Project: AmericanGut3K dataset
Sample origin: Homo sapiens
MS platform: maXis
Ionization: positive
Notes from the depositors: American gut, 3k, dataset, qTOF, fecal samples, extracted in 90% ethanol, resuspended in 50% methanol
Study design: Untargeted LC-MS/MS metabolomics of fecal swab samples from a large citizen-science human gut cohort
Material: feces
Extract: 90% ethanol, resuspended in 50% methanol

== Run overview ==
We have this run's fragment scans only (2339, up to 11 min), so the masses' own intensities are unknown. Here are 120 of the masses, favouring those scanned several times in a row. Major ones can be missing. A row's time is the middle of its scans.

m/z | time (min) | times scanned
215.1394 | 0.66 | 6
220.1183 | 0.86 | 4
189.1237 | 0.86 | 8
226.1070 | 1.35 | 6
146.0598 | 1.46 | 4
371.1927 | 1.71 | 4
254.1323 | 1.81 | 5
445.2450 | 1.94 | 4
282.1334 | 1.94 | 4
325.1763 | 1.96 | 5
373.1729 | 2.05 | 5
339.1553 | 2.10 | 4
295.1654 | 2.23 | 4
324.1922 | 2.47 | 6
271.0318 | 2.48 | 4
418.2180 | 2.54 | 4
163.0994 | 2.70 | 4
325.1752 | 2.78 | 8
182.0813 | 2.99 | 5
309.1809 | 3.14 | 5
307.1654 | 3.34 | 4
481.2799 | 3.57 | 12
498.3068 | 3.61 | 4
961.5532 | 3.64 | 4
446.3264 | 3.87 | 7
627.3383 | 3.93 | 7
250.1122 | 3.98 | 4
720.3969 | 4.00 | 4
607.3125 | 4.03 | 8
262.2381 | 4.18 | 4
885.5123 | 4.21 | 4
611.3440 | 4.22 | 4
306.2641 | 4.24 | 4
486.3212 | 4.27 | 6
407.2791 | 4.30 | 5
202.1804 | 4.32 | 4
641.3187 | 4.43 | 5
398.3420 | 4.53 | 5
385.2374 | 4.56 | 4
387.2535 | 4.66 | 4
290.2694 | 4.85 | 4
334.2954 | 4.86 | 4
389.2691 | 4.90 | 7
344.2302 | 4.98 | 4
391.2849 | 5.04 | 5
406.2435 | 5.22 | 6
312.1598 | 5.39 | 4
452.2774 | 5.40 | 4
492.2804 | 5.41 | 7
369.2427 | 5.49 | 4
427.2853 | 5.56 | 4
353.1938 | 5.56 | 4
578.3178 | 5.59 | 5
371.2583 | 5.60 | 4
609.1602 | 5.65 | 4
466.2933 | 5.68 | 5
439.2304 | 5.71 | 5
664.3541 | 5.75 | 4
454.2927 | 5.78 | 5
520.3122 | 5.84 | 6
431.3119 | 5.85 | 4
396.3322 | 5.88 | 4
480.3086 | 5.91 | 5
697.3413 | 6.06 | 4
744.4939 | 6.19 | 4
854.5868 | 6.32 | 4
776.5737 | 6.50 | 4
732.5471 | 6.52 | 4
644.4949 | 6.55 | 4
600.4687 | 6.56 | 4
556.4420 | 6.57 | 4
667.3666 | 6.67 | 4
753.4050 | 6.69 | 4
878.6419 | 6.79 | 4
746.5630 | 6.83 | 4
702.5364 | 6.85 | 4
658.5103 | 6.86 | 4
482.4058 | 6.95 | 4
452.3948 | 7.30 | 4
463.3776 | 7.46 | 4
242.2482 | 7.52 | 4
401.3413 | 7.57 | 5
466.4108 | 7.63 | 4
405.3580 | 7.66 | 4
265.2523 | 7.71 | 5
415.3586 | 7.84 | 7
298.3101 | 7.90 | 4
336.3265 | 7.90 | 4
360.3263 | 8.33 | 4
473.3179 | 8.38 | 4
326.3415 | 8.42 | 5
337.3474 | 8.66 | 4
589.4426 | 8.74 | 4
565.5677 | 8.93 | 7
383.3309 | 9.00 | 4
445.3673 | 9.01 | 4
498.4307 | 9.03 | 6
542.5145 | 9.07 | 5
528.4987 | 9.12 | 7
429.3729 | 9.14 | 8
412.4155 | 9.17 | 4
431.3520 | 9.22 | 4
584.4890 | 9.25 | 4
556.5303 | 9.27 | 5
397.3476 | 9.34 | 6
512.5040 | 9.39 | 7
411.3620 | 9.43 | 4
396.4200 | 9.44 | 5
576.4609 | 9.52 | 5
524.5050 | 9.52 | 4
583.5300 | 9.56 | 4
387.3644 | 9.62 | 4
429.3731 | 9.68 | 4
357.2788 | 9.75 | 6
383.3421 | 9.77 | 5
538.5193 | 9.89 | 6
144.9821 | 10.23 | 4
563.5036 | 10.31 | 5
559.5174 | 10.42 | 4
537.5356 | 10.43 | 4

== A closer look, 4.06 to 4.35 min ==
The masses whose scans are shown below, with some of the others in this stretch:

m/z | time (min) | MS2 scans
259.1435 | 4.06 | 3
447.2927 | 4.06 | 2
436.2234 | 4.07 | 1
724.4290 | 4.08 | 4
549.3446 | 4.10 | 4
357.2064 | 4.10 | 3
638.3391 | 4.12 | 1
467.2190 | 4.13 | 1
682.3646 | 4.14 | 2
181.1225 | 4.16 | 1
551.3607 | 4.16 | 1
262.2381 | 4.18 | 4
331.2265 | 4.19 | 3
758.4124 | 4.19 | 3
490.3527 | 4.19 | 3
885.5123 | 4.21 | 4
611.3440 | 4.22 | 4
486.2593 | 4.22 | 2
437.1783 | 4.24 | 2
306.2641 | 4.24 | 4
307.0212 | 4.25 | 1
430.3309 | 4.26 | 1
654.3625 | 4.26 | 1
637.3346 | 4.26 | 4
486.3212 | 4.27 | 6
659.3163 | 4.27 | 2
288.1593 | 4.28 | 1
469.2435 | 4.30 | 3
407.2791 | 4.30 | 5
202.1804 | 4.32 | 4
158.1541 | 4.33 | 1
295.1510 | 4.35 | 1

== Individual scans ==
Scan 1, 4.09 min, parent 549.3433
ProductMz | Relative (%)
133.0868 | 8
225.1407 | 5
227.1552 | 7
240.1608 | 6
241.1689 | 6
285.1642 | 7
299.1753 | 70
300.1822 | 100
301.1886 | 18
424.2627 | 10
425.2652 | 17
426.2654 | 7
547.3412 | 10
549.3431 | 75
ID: Likely formula C32H44N4O4 ([M+H]+, ion C32H45N4O4+). A better scan would help confirm this. Estimated probability 0.89.
Peak formulas, by exact mass: 549.3431 precursor | 426.2654 C26H36NO4+ | 424.2627 C30H34NO+ | 301.1886 C13H25N4O4+ | 300.1822 C18H24N2O2+• | 299.1753 C18H23N2O2+ | 285.1642 C22H21+ | 227.1552 C15H19N2+

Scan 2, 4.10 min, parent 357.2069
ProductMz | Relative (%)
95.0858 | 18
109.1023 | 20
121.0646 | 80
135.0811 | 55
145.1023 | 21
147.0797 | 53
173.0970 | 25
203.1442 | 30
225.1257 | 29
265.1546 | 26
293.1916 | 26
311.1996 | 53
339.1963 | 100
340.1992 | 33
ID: Best ion formula, uncertain: C22H29O4+. Estimated probability 0.81.
Peak formulas, by exact mass: 339.1963 C22H27O3+ | 311.1996 C21H27O2+ | 203.1442 C14H19O+ | 173.0970 C12H13O+ | 147.0797 C10H11O+ | 145.1023 C11H13+ | 135.0811 C9H11O+ | 121.0646 C8H9O+ | 95.0858 C7H11+

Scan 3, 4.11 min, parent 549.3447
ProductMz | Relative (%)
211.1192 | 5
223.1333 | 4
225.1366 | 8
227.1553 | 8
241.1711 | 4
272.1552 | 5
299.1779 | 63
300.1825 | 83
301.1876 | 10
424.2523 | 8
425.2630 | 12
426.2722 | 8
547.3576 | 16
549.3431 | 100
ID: Composition C32H45N4O4+; not identified further. A better scan would help confirm this.

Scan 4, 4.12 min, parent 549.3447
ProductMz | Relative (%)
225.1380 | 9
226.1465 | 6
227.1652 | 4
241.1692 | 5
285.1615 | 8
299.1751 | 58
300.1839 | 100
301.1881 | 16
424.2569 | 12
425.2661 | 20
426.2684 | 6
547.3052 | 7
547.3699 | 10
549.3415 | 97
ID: Likely formula C32H44N4O4 ([M+H]+, ion C32H45N4O4+). A better scan would help confirm this. Estimated probability 0.81.
Peak formulas, by exact mass: 549.3415 precursor | 425.2661 C25H35N3O3+• | 300.1839 C18H24N2O2+• | 299.1751 C18H23N2O2+ | 241.1692 C16H21N2+ | 227.1652 C13H23O3+ | 225.1380 C15H17N2+

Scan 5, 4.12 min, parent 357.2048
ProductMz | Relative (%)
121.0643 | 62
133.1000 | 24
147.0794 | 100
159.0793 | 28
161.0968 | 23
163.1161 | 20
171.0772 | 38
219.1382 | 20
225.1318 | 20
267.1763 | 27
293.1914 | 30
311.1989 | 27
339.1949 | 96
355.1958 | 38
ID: Composition C22H29O4+; not identified further. A better scan would help confirm this.

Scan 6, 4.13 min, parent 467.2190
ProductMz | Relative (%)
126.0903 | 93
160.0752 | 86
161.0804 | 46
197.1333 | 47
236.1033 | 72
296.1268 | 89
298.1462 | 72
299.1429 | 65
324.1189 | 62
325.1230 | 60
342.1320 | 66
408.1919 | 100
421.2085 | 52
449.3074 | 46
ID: Best ion formula, uncertain: C26H31N2O6+. A better scan would help confirm this.

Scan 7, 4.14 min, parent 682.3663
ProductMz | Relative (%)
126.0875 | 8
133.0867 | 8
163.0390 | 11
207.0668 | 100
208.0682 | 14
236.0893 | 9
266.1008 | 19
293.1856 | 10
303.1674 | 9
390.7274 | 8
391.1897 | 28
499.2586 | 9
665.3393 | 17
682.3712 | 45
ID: Losses from the precursor: NH3 to 665.3393. By mass alone: 133.0867 C6H13O3+.

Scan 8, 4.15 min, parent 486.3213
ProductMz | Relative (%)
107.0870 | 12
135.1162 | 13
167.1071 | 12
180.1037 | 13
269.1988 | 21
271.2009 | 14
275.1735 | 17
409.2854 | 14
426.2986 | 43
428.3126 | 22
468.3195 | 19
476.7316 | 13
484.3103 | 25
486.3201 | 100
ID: Best ion formula, uncertain: C29H44NO5+.

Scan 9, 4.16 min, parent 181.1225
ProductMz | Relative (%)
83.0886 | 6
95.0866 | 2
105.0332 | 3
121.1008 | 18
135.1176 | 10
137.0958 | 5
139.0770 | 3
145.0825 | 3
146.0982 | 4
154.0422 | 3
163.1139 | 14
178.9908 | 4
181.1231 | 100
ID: Likely formula C11H16O2 ([M+H]+, ion C11H17O2+).

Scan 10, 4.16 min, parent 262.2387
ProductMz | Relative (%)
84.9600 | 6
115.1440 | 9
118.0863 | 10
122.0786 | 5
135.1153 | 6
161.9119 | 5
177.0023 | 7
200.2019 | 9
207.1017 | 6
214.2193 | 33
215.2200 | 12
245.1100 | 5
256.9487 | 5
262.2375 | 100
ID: Best ion formula, uncertain: C14H32NO3+. A better scan would help confirm this.

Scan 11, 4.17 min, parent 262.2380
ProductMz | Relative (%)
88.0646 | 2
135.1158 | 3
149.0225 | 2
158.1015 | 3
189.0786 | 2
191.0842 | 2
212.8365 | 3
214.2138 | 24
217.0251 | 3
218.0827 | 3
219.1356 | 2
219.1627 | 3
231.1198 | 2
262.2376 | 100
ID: Best ion formula, uncertain: C14H32NO3+. A better scan would help confirm this.

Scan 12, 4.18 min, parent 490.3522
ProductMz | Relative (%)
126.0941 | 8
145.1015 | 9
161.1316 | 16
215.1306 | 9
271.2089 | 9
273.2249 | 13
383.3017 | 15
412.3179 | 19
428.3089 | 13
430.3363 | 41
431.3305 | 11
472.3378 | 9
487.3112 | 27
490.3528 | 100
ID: Best ion formula, uncertain: C29H48NO5+.

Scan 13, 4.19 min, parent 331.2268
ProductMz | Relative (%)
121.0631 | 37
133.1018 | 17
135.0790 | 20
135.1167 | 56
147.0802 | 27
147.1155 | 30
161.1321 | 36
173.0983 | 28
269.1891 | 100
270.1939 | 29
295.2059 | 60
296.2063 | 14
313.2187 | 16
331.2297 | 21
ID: Likely formula C21H30O3 ([M+H]+, ion C21H31O3+). Estimated probability 0.95. Class: Steroids and steroid derivatives.
Possible structures for C21H30O3 [M+H]+ (probability): 5% CC(O)(O)C1CCC2C3CC=C4CC(=O)C=CC4(C)C3CCC21C | 3% CC(O)C1(O)CCC2C3CCC4=CC(=O)C=CC4(C)C3CCC21C (in silico) | 3% COc1ccc2c(c1)CCC1C2CCC2(C)C1CCC2(O)C(C)O | 89% other
Peak formulas, by exact mass: 331.2297 precursor | 295.2059 C21H27O+ | 269.1891 C19H25O+ | 161.1321 C12H17+ | 147.0802 C10H11O+ | 135.1167 C10H15+ | 133.1018 C10H13+

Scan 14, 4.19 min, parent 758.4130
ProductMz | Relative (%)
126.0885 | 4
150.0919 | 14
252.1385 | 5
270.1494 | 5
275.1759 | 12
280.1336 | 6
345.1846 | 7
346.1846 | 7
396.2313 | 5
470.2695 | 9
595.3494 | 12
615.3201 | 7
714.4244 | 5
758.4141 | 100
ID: Losses from the precursor: CO2 to 714.4244. By mass alone: 150.0919 C9H12NO+.

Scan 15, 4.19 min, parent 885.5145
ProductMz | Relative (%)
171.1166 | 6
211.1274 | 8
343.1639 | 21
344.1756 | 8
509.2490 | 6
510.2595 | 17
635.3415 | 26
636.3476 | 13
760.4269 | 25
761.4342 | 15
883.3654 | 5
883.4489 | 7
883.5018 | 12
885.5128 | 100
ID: By mass alone: 171.1166 C13H15+.

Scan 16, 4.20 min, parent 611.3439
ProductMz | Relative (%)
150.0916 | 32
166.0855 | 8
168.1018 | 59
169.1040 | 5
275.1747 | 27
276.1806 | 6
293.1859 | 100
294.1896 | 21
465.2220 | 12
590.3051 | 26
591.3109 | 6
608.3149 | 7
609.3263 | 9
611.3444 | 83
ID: Likely formula C33H46N4O7 ([M+H]+, ion C33H47N4O7+). Estimated probability 0.77.
Peak formulas, by exact mass: 611.3444 precursor | 293.1859 C16H25N2O3+ | 275.1747 C16H23N2O2+ | 168.1018 C9H14NO2+ | 166.0855 C9H12NO2+ | 150.0916 C9H12NO+

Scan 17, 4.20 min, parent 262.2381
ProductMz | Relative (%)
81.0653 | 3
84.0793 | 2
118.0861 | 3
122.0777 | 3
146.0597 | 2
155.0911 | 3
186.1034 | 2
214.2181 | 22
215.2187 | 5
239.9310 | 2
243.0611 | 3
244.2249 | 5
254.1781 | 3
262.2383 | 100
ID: Best ion formula, uncertain: C14H32NO3+.

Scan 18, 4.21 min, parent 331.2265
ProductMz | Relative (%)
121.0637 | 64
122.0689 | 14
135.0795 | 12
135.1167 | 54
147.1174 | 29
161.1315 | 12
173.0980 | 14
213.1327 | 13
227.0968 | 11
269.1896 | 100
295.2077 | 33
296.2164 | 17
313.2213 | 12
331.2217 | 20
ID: Likely formula C21H30O3 ([M+H]+, ion C21H31O3+).

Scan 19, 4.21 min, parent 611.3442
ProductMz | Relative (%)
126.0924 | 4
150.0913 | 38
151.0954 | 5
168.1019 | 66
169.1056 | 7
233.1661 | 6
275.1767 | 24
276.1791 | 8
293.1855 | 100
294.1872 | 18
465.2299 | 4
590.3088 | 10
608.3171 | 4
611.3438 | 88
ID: Likely formula C33H46N4O7 ([M+H]+, ion C33H47N4O7+). Estimated probability 0.82.
Peak formulas, by exact mass: 611.3438 precursor | 293.1855 C16H25N2O3+ | 275.1767 C16H23N2O2+ | 168.1019 C9H14NO2+ | 150.0913 C9H12NO+

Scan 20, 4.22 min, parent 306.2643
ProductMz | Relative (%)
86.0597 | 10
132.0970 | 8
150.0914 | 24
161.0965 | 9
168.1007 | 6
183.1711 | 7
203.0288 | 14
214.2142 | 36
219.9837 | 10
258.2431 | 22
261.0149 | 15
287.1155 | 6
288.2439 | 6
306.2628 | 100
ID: Best ion formula, uncertain: C16H36NO4+. A better scan would help confirm this.

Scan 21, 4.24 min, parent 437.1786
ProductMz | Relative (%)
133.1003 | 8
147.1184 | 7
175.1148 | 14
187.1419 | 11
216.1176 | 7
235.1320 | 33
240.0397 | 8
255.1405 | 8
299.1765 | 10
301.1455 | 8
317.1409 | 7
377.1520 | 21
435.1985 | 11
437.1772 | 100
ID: Best ion formula, uncertain: C20H30NaO9+. A better scan would help confirm this.

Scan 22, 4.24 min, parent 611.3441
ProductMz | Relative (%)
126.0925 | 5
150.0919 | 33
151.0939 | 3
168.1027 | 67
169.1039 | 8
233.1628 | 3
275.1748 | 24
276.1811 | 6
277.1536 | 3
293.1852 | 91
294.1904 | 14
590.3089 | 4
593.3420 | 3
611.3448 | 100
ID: Likely formula C33H46N4O7 ([M+H]+, ion C33H47N4O7+). Estimated probability 0.82. Class: Tetrapyrroles and derivatives.
Peak formulas, by exact mass: 611.3448 precursor | 293.1852 C16H25N2O3+ | 275.1748 C16H23N2O2+ | 168.1027 C9H14NO2+ | 150.0919 C9H12NO+

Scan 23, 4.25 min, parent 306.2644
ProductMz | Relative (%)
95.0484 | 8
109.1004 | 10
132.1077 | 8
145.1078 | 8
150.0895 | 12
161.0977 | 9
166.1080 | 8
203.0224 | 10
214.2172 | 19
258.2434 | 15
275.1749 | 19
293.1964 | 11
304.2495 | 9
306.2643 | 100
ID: Best ion formula, uncertain: C16H36NO4+. A better scan would help confirm this.

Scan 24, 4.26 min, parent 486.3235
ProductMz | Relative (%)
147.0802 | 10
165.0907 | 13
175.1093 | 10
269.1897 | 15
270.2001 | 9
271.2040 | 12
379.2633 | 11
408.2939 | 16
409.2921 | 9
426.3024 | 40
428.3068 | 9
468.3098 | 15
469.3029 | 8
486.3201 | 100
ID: Composition C29H44NO5+; not identified further. A better scan would help confirm this.

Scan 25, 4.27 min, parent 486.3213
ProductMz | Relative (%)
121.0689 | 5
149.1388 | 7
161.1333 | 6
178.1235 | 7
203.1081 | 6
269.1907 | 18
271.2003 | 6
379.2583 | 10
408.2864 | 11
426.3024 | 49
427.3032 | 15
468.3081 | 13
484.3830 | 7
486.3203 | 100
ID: Composition C29H44NO5+; not identified further. Estimated probability 0.98.
Peak formulas, by exact mass: 486.3203 precursor | 426.3024 C27H40NO3+ | 408.2864 C24H40O5+• | 269.1907 C19H25O+ | 178.1235 C11H16NO+ | 161.1333 C12H17+

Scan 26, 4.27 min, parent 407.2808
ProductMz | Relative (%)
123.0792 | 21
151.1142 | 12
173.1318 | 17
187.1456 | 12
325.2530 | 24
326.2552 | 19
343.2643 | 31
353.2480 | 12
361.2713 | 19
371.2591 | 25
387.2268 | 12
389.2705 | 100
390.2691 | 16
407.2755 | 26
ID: Composition C24H39O5+; not identified further. A better scan would help confirm this. Estimated probability 0.93.
Possible structures for C24H38O5 [M+H]+ (probability): 12% CC1CC(=O)C(C)(CCC(=O)O)C2CCC3(C)C(C(C)CCC(=O)O)CCC3C12 | 7% 3alpha,12beta-Dihydroxy-11-oxo-5beta-cholan-24-oic Acid, CC(CCC(=O)O)C1CCC2C3CCC4CC(O)CCC4(C)C3C(=O)C(O)C12C | 3% CC(CCC(=O)O)C1CCC2C3C(O)C(=O)C4CC(O)CCC4(C)C3CCC12C | 3% 2beta,3beta-Dihydroxy-6-oxo-5alpha-cholan-24-oic Acid, CC(CCC(=O)O)C1CCC2C3CC(=O)C4CC(O)C(O)CC4(C)C3CCC12C | 75% other
Peak formulas, by exact mass: 407.2755 precursor | 389.2705 C24H37O4+ | 371.2591 C24H35O3+ | 353.2480 C24H33O2+ | 343.2643 C23H35O2+ | 325.2530 C23H33O+ | 173.1318 C13H17+

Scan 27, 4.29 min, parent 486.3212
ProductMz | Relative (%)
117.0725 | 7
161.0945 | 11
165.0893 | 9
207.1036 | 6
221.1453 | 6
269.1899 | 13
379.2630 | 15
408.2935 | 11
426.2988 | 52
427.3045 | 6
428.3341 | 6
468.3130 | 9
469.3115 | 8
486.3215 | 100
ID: Composition C29H44NO5+; not identified further. Estimated probability 0.96.
Possible structures for C29H43NO5 [M+H]+ (probability): 21% CC(=O)OC12CCC3C4CC=C5CC(O)CCC5(C)C4C(=O)C3C1(C)N1CC(C)CC(O)C1C2C | 79% other
Peak formulas, by exact mass: 486.3215 precursor | 468.3130 C29H42NO4+ | 426.2988 C27H40NO3+ | 379.2630 C26H35O2+ | 269.1899 C19H25O+ | 207.1036 C15H13N+•

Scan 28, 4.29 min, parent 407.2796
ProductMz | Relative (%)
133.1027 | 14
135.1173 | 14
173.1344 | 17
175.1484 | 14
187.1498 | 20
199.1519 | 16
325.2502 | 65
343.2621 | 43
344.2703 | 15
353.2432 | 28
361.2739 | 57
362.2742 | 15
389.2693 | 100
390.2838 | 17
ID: Composition C24H39O5+; not identified further.

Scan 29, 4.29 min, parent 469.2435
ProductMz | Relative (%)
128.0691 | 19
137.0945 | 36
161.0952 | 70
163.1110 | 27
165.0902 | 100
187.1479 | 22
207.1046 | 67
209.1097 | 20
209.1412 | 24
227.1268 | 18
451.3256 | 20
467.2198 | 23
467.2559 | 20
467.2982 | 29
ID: Not annotated.

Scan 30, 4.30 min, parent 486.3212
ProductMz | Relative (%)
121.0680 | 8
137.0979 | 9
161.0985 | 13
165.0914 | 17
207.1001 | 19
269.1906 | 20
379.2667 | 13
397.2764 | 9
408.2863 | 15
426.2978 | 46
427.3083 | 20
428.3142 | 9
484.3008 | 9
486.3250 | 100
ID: By mass alone: 165.0914 C10H13O2+.

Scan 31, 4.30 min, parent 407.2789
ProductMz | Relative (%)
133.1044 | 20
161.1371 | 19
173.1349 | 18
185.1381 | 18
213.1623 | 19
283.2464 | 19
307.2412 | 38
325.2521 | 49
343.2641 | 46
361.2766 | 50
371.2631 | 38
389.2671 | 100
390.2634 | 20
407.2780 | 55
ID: Composition C24H39O5+; not identified further.

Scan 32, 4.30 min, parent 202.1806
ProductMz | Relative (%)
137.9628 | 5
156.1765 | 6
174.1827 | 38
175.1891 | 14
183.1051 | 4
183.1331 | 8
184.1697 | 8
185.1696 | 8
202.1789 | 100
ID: Composition C11H24NO2+; not identified further. A better scan would help confirm this.

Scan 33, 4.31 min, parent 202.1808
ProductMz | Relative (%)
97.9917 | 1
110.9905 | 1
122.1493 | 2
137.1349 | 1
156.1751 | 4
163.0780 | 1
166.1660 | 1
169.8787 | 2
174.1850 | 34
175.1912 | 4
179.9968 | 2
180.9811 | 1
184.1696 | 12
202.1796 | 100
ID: Likely formula C11H23NO2 ([M+H]+, ion C11H24NO2+). A better scan would help confirm this. Estimated probability 0.86.
Peak formulas, by exact mass: 202.1796 precursor | 184.1696 C11H22NO+ | 174.1850 C10H24NO+ | 156.1751 C10H22N+

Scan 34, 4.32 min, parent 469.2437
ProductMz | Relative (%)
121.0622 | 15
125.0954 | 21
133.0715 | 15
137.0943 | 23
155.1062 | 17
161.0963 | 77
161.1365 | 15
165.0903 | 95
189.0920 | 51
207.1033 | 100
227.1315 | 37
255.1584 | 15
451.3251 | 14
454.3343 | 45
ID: No confident match or formula.

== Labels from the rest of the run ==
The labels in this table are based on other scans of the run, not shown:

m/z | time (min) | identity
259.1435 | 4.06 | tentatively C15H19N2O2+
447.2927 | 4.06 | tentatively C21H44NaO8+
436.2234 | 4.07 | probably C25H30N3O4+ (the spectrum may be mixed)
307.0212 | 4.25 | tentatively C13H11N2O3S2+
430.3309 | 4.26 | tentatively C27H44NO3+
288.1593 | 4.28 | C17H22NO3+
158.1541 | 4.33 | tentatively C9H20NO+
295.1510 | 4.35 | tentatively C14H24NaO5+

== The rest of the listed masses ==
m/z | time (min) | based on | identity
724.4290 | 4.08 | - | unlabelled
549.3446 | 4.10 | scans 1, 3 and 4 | probably C32H44N4O4 [M+H]+
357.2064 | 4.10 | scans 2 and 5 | tentatively C22H29O4+
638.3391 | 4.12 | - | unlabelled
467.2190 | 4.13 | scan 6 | tentatively C26H31N2O6+
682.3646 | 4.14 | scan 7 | unlabelled
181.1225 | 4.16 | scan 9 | probably C11H16O2 [M+H]+
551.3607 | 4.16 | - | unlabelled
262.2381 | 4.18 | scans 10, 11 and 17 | tentatively C14H32NO3+
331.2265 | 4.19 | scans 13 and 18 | probably C21H30O3 [M+H]+
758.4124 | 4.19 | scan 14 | unlabelled
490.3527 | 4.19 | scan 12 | tentatively C29H48NO5+
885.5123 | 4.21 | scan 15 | unlabelled
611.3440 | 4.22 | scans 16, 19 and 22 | probably C33H46N4O7 [M+H]+
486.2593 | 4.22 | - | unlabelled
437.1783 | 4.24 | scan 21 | tentatively C20H30NaO9+
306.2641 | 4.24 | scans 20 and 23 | tentatively C16H36NO4+
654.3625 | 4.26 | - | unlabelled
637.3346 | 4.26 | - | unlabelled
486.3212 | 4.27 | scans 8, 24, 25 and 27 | tentatively C29H44NO5+
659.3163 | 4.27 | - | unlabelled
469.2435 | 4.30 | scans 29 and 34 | unlabelled
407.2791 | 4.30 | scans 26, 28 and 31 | probably C24H39O5+
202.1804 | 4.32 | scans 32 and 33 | probably C11H23NO2 [M+H]+